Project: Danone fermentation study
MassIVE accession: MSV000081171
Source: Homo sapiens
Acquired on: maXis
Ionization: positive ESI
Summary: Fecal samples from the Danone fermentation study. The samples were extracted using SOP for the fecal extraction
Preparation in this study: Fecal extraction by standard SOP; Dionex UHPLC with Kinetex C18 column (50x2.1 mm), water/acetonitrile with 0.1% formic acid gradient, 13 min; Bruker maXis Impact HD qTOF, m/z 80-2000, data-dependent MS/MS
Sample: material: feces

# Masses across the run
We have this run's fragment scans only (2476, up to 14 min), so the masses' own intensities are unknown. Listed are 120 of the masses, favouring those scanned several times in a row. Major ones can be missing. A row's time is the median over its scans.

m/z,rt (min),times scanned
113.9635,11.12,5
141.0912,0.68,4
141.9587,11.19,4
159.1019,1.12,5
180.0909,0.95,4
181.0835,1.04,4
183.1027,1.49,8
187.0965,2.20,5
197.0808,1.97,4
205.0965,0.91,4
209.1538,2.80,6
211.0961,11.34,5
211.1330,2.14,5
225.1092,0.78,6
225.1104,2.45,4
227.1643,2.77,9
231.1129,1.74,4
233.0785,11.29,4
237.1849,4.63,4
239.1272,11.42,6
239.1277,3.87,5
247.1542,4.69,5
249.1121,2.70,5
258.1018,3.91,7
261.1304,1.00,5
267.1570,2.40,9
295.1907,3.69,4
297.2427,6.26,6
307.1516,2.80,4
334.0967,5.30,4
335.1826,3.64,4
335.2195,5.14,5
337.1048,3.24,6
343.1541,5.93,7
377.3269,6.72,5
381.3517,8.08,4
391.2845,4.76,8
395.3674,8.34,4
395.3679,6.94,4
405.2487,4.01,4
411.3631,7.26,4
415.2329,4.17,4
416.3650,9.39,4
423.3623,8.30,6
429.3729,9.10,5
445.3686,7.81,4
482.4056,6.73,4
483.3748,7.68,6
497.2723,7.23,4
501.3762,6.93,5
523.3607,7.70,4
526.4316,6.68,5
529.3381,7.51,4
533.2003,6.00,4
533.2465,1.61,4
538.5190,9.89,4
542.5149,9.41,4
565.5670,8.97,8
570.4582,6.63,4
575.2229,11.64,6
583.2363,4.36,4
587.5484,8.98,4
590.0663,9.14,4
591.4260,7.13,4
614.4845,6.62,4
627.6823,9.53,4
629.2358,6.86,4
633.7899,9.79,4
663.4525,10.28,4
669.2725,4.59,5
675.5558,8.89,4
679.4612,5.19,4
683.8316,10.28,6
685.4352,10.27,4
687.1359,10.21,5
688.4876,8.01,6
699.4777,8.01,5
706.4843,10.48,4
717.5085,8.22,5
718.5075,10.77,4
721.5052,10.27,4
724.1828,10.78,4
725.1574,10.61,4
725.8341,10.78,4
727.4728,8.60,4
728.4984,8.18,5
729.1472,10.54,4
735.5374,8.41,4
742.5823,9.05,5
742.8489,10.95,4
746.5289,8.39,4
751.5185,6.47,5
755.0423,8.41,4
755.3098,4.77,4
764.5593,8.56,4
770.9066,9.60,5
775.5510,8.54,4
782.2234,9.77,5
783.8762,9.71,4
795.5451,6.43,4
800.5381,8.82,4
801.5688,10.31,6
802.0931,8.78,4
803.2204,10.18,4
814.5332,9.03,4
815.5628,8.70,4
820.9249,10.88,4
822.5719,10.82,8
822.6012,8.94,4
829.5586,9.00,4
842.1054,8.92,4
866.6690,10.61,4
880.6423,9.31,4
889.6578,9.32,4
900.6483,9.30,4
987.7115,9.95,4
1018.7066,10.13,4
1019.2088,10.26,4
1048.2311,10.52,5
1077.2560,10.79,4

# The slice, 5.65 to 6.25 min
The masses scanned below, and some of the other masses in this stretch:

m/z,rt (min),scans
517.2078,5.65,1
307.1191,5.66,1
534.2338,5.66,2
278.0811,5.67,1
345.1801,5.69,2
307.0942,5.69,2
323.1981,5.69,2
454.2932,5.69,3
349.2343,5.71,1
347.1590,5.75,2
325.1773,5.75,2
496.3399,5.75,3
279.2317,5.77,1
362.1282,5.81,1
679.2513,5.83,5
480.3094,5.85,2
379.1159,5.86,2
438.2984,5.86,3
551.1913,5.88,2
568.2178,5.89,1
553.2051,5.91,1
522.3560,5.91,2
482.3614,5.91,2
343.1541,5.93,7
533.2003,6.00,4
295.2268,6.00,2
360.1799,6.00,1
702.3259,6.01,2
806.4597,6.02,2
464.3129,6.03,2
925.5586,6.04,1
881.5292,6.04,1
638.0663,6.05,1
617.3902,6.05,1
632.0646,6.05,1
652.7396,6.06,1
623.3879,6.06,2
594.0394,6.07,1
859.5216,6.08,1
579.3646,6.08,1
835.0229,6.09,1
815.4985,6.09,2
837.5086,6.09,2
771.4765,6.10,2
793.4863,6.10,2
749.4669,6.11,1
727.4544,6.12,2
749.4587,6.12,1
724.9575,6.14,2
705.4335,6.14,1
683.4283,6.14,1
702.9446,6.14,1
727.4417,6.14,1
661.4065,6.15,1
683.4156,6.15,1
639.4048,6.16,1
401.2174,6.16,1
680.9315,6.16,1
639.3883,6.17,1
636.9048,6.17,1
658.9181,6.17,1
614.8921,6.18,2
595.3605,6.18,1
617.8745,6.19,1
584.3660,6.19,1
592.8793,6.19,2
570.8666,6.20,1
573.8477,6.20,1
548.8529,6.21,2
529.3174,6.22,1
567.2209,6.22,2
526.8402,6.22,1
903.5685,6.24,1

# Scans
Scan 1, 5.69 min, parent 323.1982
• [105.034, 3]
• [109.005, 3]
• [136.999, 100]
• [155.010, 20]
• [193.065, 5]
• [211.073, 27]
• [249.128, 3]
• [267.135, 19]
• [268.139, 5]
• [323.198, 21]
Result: [M+H]+ of C15H31O5P, probably butyl 3-dibutoxyphosphorylpropanoate, CCCCOC(=O)CCP(=O)(OCCCC)OCCCC. Likely class: Organic phosphonic acids and derivatives.
Candidates for C15H31O5P [M+H]+, with the chance of each: butyl 3-dibutoxyphosphorylpropanoate, CCCCOC(=O)CCP(=O)(OCCCC)OCCCC, p=0.73 | none of these, p=0.27
Fragment ions: 323.198 C15H32O5P+ (precursor) | 267.135 C11H24O5P+ (loss of C4H8) | 211.073 C7H16O5P+ | 155.010 C3H8O5P+ | 136.999 C3H6O4P+

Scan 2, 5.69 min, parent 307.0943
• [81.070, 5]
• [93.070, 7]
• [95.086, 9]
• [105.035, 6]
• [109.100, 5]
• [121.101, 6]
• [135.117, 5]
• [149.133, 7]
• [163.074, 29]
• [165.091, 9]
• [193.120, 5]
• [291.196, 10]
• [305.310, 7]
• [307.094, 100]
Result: [M+Na]+ of C17H16O4; best candidate, uncertain: Flavokawain b, COc1cc(O)c(C(=O)C=Cc2ccccc2)c(OC)c1. A better scan would help confirm this.
Candidates for C17H16O4 [M+Na]+, with the chance of each: Flavokawain b, COc1cc(O)c(C(=O)C=Cc2ccccc2)c(OC)c1, p=0.54 | Demethoxymatteucinol, Cc1c(O)c(C)c2c(c1O)C(=O)CC(c1ccccc1)O2, p=0.03 | 3-(3,4-dimethoxyphenyl)-1-(4-hydroxyphenyl)prop-2-en-1-one, COc1ccc(C=CC(=O)c2ccc(O)cc2)cc1OC, p=0.03 | none of these, p=0.40
Fragment ions: 307.094 C17H16NaO4+ (precursor) | 165.091 C10H13O2+ | 163.074 C10H11O2+ | 121.101 C9H13+ | 95.086 C7H11+ | 93.070 C7H9+ | 81.070 C6H9+

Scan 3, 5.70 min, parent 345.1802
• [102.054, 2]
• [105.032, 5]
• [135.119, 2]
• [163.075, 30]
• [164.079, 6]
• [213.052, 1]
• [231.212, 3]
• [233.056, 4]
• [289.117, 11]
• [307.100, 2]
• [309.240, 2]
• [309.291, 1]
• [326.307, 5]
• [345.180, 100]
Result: Elutes with scan 1, and together they fit one molecule, C15H31O5P, as [M+H]+ there and [M+Na]+ here. [M+Na]+ of C15H31O5P; best candidate, uncertain: butyl 3-dibutoxyphosphorylpropanoate, CCCCOC(=O)CCP(=O)(OCCCC)OCCCC. Likely class: Organic phosphonic acids and derivatives. Another ion of the same compound would help confirm this.
Fragment ions: 345.180 C15H31NaO5P+ (precursor) | 289.117 C11H23NaO5P+ (loss of C4H8) | 233.056 C7H15NaO5P+ | 163.075 C10H11O2+

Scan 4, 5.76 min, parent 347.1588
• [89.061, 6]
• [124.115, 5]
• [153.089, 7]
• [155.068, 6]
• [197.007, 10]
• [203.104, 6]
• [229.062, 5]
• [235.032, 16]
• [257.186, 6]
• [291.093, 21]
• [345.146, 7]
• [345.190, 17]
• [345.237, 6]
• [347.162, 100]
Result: No confident formula. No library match.

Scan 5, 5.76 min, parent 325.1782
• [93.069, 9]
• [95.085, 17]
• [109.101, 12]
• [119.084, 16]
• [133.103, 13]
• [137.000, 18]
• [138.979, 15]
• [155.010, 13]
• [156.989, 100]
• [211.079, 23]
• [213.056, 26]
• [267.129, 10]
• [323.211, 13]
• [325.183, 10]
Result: Ion C14H30O6P+, likely [M+H]+ of C14H29O6P; structure open. A better scan would help confirm this.
Fragment ions: 156.989 C2H6O6P+ | 155.010 C3H8O5P+ | 138.979 C2H4O5P+ | 137.000 C3H6O4P+ | 109.101 C8H13+ | 95.085 C7H11+ | 93.069 C7H9+

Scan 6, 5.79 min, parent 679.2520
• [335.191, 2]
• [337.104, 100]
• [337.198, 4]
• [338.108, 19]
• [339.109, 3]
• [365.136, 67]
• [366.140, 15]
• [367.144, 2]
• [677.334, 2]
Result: Best ion formula, uncertain: C38H40NaO10+. Another ion of the same compound would help confirm this.
Fragment ions: 337.104 C18H18NaO5+

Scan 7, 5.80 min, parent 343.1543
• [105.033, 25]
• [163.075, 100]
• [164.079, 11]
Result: Likely Di(propylene glycol) dibenzoate, CC(COCC(C)OC(=O)c1ccccc1)OC(=O)c1ccccc1 or a close isomer (C20H22O5, [M+H]+). Likely class: Benzene and substituted derivatives.
Candidates for C20H22O5 [M+H]+, with the chance of each: Di(propylene glycol) dibenzoate, CC(COCC(C)OC(=O)c1ccccc1)OC(=O)c1ccccc1, p=0.34 | 2-(2-benzoyloxypropoxy)propyl benzoate, CC(COC(=O)c1ccccc1)OCC(C)OC(=O)c1ccccc1, p=0.11 | 3-(3-benzoyloxypropoxy)propyl benzoate, O=C(OCCCOCCCOC(=O)c1ccccc1)c1ccccc1, p=0.10 | 2-(1-benzoyloxypropan-2-yloxy)propyl benzoate, CC(COC(=O)c1ccccc1)OC(C)COC(=O)c1ccccc1, p=0.09 | none of these, p=0.36
Fragment ions: 163.075 C10H11O2+ | 105.033 C7H5O+

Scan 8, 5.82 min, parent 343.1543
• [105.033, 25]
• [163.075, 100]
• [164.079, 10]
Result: Likely Di(propylene glycol) dibenzoate, CC(COCC(C)OC(=O)c1ccccc1)OC(=O)c1ccccc1 or a close isomer (C20H22O5, [M+H]+). Likely class: Benzene and substituted derivatives.
Candidates for C20H22O5 [M+H]+, with the chance of each: Di(propylene glycol) dibenzoate, CC(COCC(C)OC(=O)c1ccccc1)OC(=O)c1ccccc1, p=0.34 | 2-(2-benzoyloxypropoxy)propyl benzoate, CC(COC(=O)c1ccccc1)OCC(C)OC(=O)c1ccccc1, p=0.11 | 3-(3-benzoyloxypropoxy)propyl benzoate, O=C(OCCCOCCCOC(=O)c1ccccc1)c1ccccc1, p=0.10 | 2-(1-benzoyloxypropan-2-yloxy)propyl benzoate, CC(COC(=O)c1ccccc1)OC(C)COC(=O)c1ccccc1, p=0.09 | none of these, p=0.36
Fragment ions: 163.075 C10H11O2+ | 105.033 C7H5O+

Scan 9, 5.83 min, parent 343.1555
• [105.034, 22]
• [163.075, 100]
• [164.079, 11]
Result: Likely Di(propylene glycol) dibenzoate, CC(COCC(C)OC(=O)c1ccccc1)OC(=O)c1ccccc1 or a close isomer (C20H22O5, [M+H]+). Likely class: Benzene and substituted derivatives.
Candidates for C20H22O5 [M+H]+, with the chance of each: Di(propylene glycol) dibenzoate, CC(COCC(C)OC(=O)c1ccccc1)OC(=O)c1ccccc1, p=0.34 | 2-(2-benzoyloxypropoxy)propyl benzoate, CC(COC(=O)c1ccccc1)OCC(C)OC(=O)c1ccccc1, p=0.11 | 3-(3-benzoyloxypropoxy)propyl benzoate, O=C(OCCCOCCCOC(=O)c1ccccc1)c1ccccc1, p=0.10 | 2-(1-benzoyloxypropan-2-yloxy)propyl benzoate, CC(COC(=O)c1ccccc1)OC(C)COC(=O)c1ccccc1, p=0.09 | none of these, p=0.36
Fragment ions: 163.075 C10H11O2+ | 105.034 C7H5O+

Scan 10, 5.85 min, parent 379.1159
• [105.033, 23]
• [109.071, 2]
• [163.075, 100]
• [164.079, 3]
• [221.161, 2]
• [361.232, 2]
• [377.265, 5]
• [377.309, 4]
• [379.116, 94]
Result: Ion C20H20NaO6+, likely [M+Na]+ of C20H20O6; structure open. Likely class: Benzene and substituted derivatives.
Candidates for C20H20O6 [M+Na]+, with the chance of each: CC(COC(=O)C(C)OC(=O)c1ccccc1)OC(=O)c1ccccc1 (in silico), p=0.06 | CC(COC(=O)c1ccccc1)OC(=O)C(C)OC(=O)c1ccccc1 (in silico), p=0.04 | none of these, p=0.90
Fragment ions: 379.116 C20H20NaO6+ (precursor) | 163.075 C10H11O2+ | 105.033 C7H5O+

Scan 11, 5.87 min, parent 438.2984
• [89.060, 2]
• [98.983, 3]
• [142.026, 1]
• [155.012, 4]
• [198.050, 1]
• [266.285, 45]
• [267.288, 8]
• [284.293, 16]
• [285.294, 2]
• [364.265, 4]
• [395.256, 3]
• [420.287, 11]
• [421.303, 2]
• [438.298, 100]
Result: Likely the lipid LPE O-16:1 (C21H44NO6P, [M+H]+).
Fragment ions: 438.298 C21H45NO6P+ (precursor) | 420.287 C21H43NO5P+ (loss of H2O) | 395.256 C19H40O6P+ (loss of C2H5N) | 284.293 C18H38NO+ | 266.285 C18H36N+

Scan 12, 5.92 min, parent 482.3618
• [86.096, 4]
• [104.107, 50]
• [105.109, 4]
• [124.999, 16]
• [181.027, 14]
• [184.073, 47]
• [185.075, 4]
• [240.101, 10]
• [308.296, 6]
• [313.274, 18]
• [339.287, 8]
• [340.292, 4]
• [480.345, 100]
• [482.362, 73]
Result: Likely the lipid LPC O-16:0 (C24H52NO6P, [M+H]+).
Fragment ions: 482.362 C24H53NO6P+ (precursor) | 313.274 C19H37O3+ | 184.073 C5H15NO4P+ | 124.999 C2H6O4P+ | 104.107 C5H14NO+ | 86.096 C5H12N+

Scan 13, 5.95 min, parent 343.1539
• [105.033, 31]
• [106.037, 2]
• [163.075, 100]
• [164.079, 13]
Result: Likely Di(propylene glycol) dibenzoate, CC(COCC(C)OC(=O)c1ccccc1)OC(=O)c1ccccc1 or a close isomer (C20H22O5, [M+H]+). Likely class: Benzene and substituted derivatives.
Candidates for C20H22O5 [M+H]+, with the chance of each: Di(propylene glycol) dibenzoate, CC(COCC(C)OC(=O)c1ccccc1)OC(=O)c1ccccc1, p=0.34 | 2-(2-benzoyloxypropoxy)propyl benzoate, CC(COC(=O)c1ccccc1)OCC(C)OC(=O)c1ccccc1, p=0.11 | 3-(3-benzoyloxypropoxy)propyl benzoate, O=C(OCCCOCCCOC(=O)c1ccccc1)c1ccccc1, p=0.10 | 2-(1-benzoyloxypropan-2-yloxy)propyl benzoate, CC(COC(=O)c1ccccc1)OC(C)COC(=O)c1ccccc1, p=0.09 | none of these, p=0.36
Fragment ions: 163.075 C10H11O2+ | 105.033 C7H5O+

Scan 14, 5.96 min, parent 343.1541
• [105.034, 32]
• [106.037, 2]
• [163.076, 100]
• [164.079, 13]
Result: Likely Di(propylene glycol) dibenzoate, CC(COCC(C)OC(=O)c1ccccc1)OC(=O)c1ccccc1 or a close isomer (C20H22O5, [M+H]+). Likely class: Benzene and substituted derivatives.
Candidates for C20H22O5 [M+H]+, with the chance of each: Di(propylene glycol) dibenzoate, CC(COCC(C)OC(=O)c1ccccc1)OC(=O)c1ccccc1, p=0.34 | 2-(2-benzoyloxypropoxy)propyl benzoate, CC(COC(=O)c1ccccc1)OCC(C)OC(=O)c1ccccc1, p=0.11 | 3-(3-benzoyloxypropoxy)propyl benzoate, O=C(OCCCOCCCOC(=O)c1ccccc1)c1ccccc1, p=0.10 | 2-(1-benzoyloxypropan-2-yloxy)propyl benzoate, CC(COC(=O)c1ccccc1)OC(C)COC(=O)c1ccccc1, p=0.09 | none of these, p=0.36
Fragment ions: 163.076 C10H11O2+ | 105.034 C7H5O+

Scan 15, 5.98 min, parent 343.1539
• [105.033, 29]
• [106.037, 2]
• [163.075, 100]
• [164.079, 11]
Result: Likely Di(propylene glycol) dibenzoate, CC(COCC(C)OC(=O)c1ccccc1)OC(=O)c1ccccc1 or a close isomer (C20H22O5, [M+H]+). Likely class: Benzene and substituted derivatives.
Candidates for C20H22O5 [M+H]+, with the chance of each: Di(propylene glycol) dibenzoate, CC(COCC(C)OC(=O)c1ccccc1)OC(=O)c1ccccc1, p=0.34 | 2-(2-benzoyloxypropoxy)propyl benzoate, CC(COC(=O)c1ccccc1)OCC(C)OC(=O)c1ccccc1, p=0.11 | 3-(3-benzoyloxypropoxy)propyl benzoate, O=C(OCCCOCCCOC(=O)c1ccccc1)c1ccccc1, p=0.10 | 2-(1-benzoyloxypropan-2-yloxy)propyl benzoate, CC(COC(=O)c1ccccc1)OC(C)COC(=O)c1ccccc1, p=0.09 | none of these, p=0.36
Fragment ions: 163.075 C10H11O2+ | 105.033 C7H5O+

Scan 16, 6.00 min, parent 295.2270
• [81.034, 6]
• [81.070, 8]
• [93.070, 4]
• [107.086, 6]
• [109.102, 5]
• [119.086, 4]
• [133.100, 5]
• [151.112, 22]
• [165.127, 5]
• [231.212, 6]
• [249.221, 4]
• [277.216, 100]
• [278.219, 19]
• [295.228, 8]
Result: Likely the lipid FA 18:3;O (C18H30O3, [M+H]+).
Fragment ions: 295.228 C18H31O3+ (precursor) | 277.216 C18H29O2+ (loss of H2O) | 249.221 C17H29O+ (loss of CH2O2) | 165.127 C11H17O+ | 151.112 C10H15O+ | 119.086 C9H11+ | 109.102 C8H13+ | 107.086 C8H11+ | 93.070 C7H9+ | 81.070 C6H9+ | 81.034 C5H5O+

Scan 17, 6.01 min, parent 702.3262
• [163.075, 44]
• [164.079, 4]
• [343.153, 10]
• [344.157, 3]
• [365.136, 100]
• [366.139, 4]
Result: This mass peaks at the same time as that of scan 7, and the two masses fit one molecule, C20H22O5, as [M+H]+ there and [2M+NH4]+ here. That would make the ion C40H48NO10+.

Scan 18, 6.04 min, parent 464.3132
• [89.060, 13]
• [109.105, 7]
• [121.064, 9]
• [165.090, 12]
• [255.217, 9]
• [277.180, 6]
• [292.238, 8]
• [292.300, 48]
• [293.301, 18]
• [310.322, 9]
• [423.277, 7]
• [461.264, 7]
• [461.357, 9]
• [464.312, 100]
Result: A weak lead: LPE O-18:2, C23H46NO6P, [M+H]+. A better scan would help confirm this.
Fragment ions: 464.312 C23H47NO6P+ (precursor) | 292.300 C20H38N+ | 165.090 C10H13O2+ | 121.064 C8H9O+

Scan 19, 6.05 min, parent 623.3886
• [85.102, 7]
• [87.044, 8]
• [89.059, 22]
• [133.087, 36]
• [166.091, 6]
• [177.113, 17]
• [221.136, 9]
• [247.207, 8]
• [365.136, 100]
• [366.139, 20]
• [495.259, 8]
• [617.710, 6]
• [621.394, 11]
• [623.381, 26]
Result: Low-mass fragments fit 133.087 C6H13O3+, 89.059 C4H9O2+, 87.044 C4H7O2+. No confident formula. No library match.

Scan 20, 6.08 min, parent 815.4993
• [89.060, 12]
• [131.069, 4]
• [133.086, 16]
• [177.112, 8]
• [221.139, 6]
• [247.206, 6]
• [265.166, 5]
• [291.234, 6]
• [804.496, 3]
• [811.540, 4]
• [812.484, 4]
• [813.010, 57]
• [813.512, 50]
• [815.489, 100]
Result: Low-mass fragments fit 133.086 C6H13O3+, 89.060 C4H9O2+. No confident formula. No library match.

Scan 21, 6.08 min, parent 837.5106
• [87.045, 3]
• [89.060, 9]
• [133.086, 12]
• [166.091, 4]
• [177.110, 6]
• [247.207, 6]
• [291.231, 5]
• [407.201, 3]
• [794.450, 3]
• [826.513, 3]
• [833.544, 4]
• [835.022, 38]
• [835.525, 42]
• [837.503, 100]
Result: Low-mass fragments fit 133.086 C6H13O3+, 89.060 C4H9O2+, 87.045 C4H7O2+. No confident formula. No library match.

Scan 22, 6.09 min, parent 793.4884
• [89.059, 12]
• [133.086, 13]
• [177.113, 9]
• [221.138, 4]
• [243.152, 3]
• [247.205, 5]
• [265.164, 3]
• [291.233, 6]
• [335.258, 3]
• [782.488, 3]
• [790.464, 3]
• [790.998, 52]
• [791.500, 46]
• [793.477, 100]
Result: Low-mass fragments fit 133.086 C6H13O3+, 89.059 C4H9O2+. No confident formula. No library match.

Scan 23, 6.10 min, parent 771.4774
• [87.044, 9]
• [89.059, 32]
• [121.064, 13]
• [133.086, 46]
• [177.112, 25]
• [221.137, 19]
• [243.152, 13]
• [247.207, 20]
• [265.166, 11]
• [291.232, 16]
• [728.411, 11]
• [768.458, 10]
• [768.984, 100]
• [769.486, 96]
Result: Low-mass fragments fit 133.086 C6H13O3+, 89.059 C4H9O2+, 87.044 C4H7O2+. No confident formula. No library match.

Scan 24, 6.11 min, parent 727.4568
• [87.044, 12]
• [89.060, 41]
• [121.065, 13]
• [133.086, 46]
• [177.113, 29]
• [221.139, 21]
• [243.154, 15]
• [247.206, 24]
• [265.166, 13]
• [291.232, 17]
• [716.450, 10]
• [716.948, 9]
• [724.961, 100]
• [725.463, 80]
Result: Low-mass fragments fit 133.086 C6H13O3+, 121.065 C8H9O+, 89.060 C4H9O2+, 87.044 C4H7O2+. No confident formula. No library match.

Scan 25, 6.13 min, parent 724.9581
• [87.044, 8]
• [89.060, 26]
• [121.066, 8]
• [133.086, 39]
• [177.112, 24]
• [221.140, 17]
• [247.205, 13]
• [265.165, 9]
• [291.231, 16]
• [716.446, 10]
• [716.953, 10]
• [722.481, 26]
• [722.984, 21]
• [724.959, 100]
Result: Low-mass fragments fit 89.060 C4H9O2+, 87.044 C4H7O2+. No confident formula. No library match.

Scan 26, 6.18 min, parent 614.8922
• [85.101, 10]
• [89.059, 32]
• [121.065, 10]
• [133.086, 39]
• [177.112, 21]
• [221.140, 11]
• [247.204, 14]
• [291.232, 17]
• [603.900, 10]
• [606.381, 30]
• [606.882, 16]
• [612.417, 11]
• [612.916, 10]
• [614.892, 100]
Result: Low-mass fragments fit 133.086 C6H13O3+, 121.065 C8H9O+, 89.059 C4H9O2+, 85.101 C6H13+. No confident formula. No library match.

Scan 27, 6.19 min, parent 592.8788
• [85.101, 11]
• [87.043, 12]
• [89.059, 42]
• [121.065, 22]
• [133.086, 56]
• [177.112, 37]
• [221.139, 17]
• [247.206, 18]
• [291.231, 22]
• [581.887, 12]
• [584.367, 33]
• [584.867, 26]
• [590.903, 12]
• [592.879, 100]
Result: Low-mass fragments fit 133.086 C6H13O3+, 121.065 C8H9O+, 89.059 C4H9O2+, 87.043 C4H7O2+, 85.101 C6H13+. No confident formula. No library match.

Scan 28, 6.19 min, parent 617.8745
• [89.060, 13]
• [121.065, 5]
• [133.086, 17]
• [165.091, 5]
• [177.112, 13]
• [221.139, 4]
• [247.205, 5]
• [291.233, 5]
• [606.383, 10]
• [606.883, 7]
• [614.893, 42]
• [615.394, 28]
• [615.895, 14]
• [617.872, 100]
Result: Low-mass fragments fit 133.086 C6H13O3+, 121.065 C8H9O+, 89.060 C4H9O2+. No confident formula. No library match.

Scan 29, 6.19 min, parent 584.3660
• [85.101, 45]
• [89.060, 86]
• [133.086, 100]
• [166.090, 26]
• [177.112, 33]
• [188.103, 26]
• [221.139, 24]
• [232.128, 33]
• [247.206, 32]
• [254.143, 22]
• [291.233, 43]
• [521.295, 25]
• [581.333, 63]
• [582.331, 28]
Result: Low-mass fragments fit 133.086 C6H13O3+, 89.060 C4H9O2+, 85.101 C6H13+. No confident formula. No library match.

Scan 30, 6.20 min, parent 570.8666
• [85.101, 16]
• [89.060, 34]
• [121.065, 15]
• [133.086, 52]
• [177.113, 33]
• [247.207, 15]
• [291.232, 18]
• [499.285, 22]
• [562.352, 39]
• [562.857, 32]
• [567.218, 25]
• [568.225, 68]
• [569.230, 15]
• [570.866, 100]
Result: Low-mass fragments fit 133.086 C6H13O3+, 121.065 C8H9O+, 89.060 C4H9O2+, 85.101 C6H13+. No confident formula. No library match.

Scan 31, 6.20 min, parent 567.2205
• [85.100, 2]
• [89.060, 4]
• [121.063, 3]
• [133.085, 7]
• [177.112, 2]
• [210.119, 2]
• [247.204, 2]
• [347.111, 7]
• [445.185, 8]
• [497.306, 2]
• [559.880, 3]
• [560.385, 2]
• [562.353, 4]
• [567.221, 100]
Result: [M+Na]+ of C29H36O10; best candidate, uncertain: 10-Deacetylbaccatin III, CC(=O)OC12COC1CC(O)C1(C)C(=O)C(O)C3=C(C)C(O)CC(O)(C(OC(=O)c4ccccc4)C21)C3(C)C.

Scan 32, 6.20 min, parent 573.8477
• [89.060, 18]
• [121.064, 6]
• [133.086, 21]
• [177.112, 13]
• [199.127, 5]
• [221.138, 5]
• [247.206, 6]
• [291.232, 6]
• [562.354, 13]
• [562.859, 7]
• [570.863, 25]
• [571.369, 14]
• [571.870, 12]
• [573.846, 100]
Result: Low-mass fragments fit 133.086 C6H13O3+, 89.060 C4H9O2+. No confident formula. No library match.

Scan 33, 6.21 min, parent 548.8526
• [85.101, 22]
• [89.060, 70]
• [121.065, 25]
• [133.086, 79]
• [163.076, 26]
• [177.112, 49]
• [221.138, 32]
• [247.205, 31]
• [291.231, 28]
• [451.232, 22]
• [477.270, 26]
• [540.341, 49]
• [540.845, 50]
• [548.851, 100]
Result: Low-mass fragments fit 121.065 C8H9O+, 89.060 C4H9O2+, 85.101 C6H13+. No confident formula. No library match.

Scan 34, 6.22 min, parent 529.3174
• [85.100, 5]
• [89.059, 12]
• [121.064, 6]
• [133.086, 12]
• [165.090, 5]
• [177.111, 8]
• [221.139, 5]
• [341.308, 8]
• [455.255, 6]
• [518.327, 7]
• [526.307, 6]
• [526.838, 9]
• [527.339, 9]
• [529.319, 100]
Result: Low-mass fragments fit 133.086 C6H13O3+, 89.059 C4H9O2+, 85.100 C6H13+. No confident formula. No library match.

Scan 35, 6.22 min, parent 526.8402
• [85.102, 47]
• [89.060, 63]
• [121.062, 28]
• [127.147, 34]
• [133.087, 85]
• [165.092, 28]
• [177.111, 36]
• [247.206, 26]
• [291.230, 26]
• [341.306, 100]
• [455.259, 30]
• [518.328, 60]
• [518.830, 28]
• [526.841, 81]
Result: Low-mass fragments fit 127.147 C9H19+, 89.060 C4H9O2+, 85.102 C6H13+. No confident formula. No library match.

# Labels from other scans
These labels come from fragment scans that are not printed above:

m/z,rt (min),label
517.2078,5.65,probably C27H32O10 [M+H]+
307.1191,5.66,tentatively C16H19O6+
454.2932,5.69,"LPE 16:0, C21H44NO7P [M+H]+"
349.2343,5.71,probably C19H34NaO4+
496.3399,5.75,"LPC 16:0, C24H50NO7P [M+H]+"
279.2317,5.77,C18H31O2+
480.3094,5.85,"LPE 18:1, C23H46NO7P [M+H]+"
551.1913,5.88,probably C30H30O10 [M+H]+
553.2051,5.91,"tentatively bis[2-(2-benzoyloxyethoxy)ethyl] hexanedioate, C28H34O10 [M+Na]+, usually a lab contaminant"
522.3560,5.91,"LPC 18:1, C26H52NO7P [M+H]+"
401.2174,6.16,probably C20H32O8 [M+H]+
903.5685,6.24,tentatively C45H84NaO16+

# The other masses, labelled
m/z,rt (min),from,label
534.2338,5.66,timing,probably [M+NH4]+ of the molecule that gives 517.2078 (C27H32O10)
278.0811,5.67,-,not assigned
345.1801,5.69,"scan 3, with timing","probably [M+Na]+ of the molecule that gives 323.1981 (likely butyl 3-dibutoxyphosphorylpropanoate), usually a lab contaminant"
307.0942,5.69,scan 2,"tentatively Flavokawain b, C17H16O4 [M+Na]+"
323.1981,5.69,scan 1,"likely butyl 3-dibutoxyphosphorylpropanoate, C15H31O5P [M+H]+, usually a lab contaminant"
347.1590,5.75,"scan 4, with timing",probably [M+Na]+ of the molecule that gives 325.1773 (C14H29O6P)
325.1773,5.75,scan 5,probably C14H29O6P [M+H]+
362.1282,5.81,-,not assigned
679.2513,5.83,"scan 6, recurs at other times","tentatively C38H40NaO10+ (perhaps background, or a peak's tail)"
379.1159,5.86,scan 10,probably C20H20O6 [M+Na]+
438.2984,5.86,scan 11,"likely LPE O-16:1, C21H44NO6P [M+H]+"
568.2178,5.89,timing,probably [M+NH4]+ of the molecule that gives 551.1913 (C30H30O10)
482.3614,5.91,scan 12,"likely LPC O-16:0, C24H52NO6P [M+H]+"
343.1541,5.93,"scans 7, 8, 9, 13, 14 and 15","likely Di(propylene glycol) dibenzoate or an isomer, C20H22O5 [M+H]+, usually a lab contaminant"
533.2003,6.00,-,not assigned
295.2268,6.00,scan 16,"likely FA 18:3;O, C18H30O3 [M+H]+"
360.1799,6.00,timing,"probably [M+NH4]+ of the molecule that gives 343.1541 (likely Di(propylene glycol) dibenzoate or an isomer), usually a lab contaminant"
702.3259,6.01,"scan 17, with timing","probably [2M+NH4]+ of the molecule that gives 343.1541 (likely Di(propylene glycol) dibenzoate or an isomer), usually a lab contaminant"
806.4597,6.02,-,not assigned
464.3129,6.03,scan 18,"tentatively LPE O-18:2, C23H46NO6P [M+H]+"
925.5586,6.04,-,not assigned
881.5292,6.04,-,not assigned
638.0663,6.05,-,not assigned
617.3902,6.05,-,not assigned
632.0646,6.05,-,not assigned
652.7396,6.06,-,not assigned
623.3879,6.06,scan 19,not assigned
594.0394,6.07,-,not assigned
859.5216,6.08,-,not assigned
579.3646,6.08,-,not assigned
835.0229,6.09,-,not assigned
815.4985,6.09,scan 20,not assigned
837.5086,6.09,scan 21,not assigned
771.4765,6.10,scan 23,not assigned
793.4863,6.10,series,"probably an ethoxylated polymer, in a series with steps of C2H4O"
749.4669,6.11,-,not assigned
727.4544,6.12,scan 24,not assigned
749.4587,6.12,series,"probably an ethoxylated polymer, in a series with steps of C2H4O"
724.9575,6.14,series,"probably an ethoxylated polymer, in a series with steps of C2H4O"
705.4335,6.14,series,"probably an ethoxylated polymer, in a series with steps of C2H4O"
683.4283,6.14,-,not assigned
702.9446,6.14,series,"probably an ethoxylated polymer, in a series with steps of C2H4O"
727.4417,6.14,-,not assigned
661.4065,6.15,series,"probably an ethoxylated polymer, in a series with steps of C2H4O"
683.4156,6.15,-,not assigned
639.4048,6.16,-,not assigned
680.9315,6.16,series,"probably an ethoxylated polymer, in a series with steps of C2H4O"
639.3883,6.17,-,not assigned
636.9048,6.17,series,"probably an ethoxylated polymer, in a series with steps of C2H4O"
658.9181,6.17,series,"probably an ethoxylated polymer, in a series with steps of C2H4O"
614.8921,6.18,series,"probably an ethoxylated polymer, in a series with steps of C2H4O"
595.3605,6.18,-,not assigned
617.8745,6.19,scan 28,not assigned
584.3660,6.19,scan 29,not assigned
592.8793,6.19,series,"probably an ethoxylated polymer, in a series with steps of C2H4O"
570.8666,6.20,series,"probably an ethoxylated polymer, in a series with steps of C2H4O"
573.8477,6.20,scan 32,not assigned
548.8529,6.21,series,"probably an ethoxylated polymer, in a series with steps of C2H4O"
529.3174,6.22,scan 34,not assigned
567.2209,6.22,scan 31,"tentatively 10-Deacetylbaccatin III, C29H36O10 [M+Na]+"
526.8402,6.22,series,"probably an ethoxylated polymer, in a series with steps of C2H4O"

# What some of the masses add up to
- At 5.65 min, 2 masses probably come from one molecule, C27H32O10: 517.2078 [M+H]+ and 534.2338 [M+NH4]+.
- At 5.69 min, 2 masses probably come from one molecule, likely butyl 3-dibutoxyphosphorylpropanoate (C15H31O5P), usually a lab contaminant: 323.1981 [M+H]+ and 345.1801 [M+Na]+.
- At 5.75 min, 2 masses probably come from one molecule, C14H29O6P: 325.1773 [M+H]+ and 347.1590 [M+Na]+.
- At 5.88 min, 2 masses probably come from one molecule, C30H30O10: 551.1913 [M+H]+ and 568.2178 [M+NH4]+.
- At 5.93 min, 3 masses probably come from one molecule, likely Di(propylene glycol) dibenzoate or an isomer (C20H22O5), usually a lab contaminant: 343.1541 [M+H]+, 360.1799 [M+NH4]+ and 702.3259 [2M+NH4]+.